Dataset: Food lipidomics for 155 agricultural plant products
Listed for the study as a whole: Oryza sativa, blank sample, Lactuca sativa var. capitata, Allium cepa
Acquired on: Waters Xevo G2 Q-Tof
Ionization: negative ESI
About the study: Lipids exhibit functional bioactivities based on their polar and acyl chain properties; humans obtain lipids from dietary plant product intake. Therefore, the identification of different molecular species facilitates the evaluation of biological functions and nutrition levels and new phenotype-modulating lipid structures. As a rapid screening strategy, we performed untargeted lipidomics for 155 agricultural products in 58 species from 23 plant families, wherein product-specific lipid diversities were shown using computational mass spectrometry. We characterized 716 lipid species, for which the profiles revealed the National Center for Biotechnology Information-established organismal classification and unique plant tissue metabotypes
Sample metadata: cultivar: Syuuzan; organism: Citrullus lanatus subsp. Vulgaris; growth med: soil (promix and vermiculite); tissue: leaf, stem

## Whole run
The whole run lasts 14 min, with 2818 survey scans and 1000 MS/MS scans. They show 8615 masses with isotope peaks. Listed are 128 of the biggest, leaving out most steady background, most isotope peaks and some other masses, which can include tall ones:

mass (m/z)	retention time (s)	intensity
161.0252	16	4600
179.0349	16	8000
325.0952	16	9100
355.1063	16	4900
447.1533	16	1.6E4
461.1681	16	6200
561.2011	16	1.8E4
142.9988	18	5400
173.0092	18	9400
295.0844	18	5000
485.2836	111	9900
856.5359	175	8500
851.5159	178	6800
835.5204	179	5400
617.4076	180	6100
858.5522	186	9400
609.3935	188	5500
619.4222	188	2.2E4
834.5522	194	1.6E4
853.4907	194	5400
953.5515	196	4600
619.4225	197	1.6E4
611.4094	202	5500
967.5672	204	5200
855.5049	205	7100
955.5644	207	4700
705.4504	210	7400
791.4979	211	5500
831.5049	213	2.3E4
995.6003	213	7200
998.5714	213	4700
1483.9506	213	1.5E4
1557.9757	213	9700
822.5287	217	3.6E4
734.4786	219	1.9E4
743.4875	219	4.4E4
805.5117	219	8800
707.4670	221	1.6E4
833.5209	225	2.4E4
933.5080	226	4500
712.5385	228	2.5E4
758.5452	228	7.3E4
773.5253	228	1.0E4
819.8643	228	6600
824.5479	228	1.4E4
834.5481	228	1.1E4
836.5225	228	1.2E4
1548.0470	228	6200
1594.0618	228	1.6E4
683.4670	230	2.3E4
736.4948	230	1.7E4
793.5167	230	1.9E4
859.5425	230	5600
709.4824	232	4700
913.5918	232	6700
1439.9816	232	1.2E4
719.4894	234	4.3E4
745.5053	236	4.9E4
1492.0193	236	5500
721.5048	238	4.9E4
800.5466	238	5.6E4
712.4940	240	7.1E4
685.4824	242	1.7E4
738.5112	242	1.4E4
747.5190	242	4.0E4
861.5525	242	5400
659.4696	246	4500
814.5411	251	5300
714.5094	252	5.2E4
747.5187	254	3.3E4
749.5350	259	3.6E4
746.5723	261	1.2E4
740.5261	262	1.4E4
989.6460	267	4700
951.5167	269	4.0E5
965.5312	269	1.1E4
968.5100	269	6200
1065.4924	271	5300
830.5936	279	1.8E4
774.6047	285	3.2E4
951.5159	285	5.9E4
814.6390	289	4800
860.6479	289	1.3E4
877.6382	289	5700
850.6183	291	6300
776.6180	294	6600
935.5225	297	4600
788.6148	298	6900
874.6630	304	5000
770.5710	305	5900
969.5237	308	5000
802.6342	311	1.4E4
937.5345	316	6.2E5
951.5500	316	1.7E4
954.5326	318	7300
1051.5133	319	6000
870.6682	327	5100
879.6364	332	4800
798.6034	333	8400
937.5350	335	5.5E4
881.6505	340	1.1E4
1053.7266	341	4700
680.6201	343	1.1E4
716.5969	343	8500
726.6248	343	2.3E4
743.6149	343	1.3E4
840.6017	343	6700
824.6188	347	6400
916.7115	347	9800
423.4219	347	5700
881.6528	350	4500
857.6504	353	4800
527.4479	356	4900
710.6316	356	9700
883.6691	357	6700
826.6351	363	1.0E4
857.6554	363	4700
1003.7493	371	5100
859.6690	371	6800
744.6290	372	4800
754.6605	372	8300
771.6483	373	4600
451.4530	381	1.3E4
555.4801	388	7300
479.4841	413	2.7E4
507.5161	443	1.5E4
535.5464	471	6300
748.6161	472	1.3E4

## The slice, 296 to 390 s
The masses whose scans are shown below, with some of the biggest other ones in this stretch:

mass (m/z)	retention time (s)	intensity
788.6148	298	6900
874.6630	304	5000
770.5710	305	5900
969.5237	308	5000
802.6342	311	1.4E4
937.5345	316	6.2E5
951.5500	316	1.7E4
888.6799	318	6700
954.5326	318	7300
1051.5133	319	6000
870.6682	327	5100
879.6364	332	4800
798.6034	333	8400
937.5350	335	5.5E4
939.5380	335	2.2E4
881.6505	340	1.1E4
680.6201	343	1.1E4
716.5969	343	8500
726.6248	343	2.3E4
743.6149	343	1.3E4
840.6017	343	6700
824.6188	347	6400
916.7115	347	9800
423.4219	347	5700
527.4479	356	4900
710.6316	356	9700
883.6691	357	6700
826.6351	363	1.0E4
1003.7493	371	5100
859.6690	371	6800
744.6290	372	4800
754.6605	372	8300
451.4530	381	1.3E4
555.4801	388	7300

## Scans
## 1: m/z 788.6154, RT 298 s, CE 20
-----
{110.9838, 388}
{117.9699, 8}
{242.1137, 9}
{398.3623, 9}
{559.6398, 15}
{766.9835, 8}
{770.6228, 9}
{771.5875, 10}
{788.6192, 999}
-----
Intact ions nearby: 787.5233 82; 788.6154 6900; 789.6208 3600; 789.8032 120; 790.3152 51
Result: Tentative composition C44H87NO8P-. This scan alone may not settle the call.

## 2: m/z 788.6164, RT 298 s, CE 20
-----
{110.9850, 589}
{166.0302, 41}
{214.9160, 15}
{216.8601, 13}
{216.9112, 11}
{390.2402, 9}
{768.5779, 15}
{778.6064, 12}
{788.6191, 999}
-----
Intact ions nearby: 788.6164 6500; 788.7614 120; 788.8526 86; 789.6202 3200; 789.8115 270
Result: Tentative composition C44H87NO8P-. This scan alone may not settle the call.
Assigned peaks: 788.6191 = C44H87NO8P- (precursor) | 110.9850 = CH4O4P-

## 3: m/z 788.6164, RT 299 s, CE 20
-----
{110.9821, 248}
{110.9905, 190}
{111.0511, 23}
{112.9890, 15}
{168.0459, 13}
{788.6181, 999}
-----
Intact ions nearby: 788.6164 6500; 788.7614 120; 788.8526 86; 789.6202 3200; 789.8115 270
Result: Tentative composition C44H87NO8P-. This scan alone may not settle the call.

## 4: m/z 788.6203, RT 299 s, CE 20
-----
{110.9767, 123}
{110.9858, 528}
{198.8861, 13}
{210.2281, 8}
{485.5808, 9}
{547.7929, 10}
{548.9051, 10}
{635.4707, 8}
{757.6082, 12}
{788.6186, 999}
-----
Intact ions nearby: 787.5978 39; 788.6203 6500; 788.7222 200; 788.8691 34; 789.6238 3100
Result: Tentative composition C44H87NO8P-.
Assigned peaks: 788.6186 = C44H87NO8P- (precursor) | 110.9858 = CH4O4P-

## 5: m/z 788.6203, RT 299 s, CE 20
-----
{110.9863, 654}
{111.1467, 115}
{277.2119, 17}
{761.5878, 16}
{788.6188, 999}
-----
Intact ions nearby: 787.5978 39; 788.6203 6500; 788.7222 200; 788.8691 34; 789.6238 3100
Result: Tentative composition C44H87NO8P-. This scan alone may not settle the call.
Assigned peaks: 788.6188 = C44H87NO8P- (precursor) | 110.9863 = CH4O4P-

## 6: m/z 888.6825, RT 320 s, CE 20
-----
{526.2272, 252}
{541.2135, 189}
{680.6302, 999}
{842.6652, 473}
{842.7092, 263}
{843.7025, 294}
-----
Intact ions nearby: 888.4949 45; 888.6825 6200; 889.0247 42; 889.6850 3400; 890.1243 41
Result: Tentative composition C49H94NO12-.

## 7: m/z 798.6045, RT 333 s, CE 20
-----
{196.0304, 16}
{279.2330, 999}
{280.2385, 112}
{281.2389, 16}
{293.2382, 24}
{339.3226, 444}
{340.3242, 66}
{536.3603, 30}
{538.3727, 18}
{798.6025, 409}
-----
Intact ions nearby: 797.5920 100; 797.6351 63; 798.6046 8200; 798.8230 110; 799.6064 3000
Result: C45H85NO8P-; most likely C45H86NO8P as [M-H]-. No structure assigned. Class: Glycerophospholipids. This scan alone may not settle the call.
Assigned peaks: 798.6025 = C45H85NO8P- (precursor) | 279.2330 = C18H31O2-

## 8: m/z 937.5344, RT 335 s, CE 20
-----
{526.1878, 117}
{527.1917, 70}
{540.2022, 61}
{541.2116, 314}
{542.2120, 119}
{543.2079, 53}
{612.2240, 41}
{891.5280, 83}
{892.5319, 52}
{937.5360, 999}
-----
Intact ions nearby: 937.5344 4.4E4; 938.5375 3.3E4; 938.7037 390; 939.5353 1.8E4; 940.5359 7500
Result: Neutral losses: CH2O2 to 891.5280. Formula: undetermined. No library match.

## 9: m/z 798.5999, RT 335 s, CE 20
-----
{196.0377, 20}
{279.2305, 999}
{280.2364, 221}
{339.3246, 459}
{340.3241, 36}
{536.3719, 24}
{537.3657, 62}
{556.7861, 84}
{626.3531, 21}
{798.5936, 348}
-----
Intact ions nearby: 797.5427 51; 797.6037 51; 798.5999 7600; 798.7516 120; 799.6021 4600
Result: The ion is C45H85NO8P-. This scan alone may not settle the call.

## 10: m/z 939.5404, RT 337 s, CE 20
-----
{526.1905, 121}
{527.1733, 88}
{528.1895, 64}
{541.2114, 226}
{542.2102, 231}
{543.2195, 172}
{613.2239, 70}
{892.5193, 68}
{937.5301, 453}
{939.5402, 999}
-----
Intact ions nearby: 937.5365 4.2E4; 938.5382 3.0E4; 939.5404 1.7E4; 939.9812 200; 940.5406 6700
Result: Formula: undetermined. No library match.

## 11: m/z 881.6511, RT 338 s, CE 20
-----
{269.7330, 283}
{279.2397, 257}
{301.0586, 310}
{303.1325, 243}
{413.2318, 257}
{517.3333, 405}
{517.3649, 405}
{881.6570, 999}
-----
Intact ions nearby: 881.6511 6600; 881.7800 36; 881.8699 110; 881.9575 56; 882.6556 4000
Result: Tentative composition C54H89O9-. This scan alone may not settle the call.

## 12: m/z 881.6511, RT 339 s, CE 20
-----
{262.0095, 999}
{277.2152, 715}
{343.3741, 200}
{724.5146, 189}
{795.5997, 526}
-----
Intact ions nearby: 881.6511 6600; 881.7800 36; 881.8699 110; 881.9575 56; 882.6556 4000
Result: Tentative composition C54H89O9-. This scan alone may not settle the call.

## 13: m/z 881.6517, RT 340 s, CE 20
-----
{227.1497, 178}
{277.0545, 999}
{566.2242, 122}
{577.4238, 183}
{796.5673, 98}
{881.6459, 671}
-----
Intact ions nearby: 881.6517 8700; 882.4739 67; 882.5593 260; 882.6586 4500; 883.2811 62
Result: Tentative composition C54H89O9-. This scan alone may not settle the call.

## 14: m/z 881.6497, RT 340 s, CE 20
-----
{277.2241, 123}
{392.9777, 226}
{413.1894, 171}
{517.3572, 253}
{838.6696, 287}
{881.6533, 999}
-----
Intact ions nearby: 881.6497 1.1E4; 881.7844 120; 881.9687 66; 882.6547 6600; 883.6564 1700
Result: Tentative composition C54H89O9-. This scan alone may not settle the call.

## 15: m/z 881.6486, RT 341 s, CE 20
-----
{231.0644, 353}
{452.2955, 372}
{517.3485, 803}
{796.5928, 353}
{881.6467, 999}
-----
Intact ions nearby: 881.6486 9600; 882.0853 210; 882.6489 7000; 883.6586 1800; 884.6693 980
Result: Tentative composition C54H89O9-. This scan alone may not settle the call.

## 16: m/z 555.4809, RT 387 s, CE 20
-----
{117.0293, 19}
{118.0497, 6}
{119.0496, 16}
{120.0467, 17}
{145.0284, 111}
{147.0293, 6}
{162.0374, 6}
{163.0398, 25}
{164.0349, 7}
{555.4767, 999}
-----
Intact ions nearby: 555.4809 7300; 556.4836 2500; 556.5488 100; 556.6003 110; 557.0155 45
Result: The ion is C37H63O3-. This scan alone may not settle the call.

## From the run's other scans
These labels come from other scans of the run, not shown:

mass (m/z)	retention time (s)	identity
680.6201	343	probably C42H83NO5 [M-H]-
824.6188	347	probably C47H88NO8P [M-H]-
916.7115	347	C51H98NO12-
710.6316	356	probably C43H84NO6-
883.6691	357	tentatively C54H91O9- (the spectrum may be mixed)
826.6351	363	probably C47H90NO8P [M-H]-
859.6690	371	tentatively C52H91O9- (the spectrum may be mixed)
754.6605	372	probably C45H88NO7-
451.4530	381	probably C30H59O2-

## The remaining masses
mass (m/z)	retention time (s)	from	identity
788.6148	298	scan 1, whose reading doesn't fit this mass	no label
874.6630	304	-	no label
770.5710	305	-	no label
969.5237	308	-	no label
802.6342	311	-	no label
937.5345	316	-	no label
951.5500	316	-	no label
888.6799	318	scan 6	tentatively C49H94NO12-
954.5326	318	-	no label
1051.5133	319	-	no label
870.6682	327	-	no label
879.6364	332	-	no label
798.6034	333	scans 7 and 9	probably C45H86NO8P [M-H]-
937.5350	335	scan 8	no label
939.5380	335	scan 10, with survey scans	probably an isotope peak of 937.5350
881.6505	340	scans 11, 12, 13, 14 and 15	tentatively C54H89O9-
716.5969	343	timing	probably [M+Cl]- of the molecule that gives 680.6201 (C42H83NO5)
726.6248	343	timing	probably [M+HCOO]- of the molecule that gives 680.6201 (C42H83NO5)
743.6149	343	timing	probably [M+NO3]- of the molecule that gives 680.6201 (C42H83NO5)
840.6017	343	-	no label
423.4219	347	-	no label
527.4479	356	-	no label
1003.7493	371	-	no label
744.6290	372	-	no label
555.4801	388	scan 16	probably C37H63O3-

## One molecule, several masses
- At 343 s, 4 masses probably come from one molecule, C42H83NO5: 680.6201 [M-H]-, 726.6248 [M+HCOO]-, 716.5969 [M+Cl]- and 743.6149 [M+NO3]-.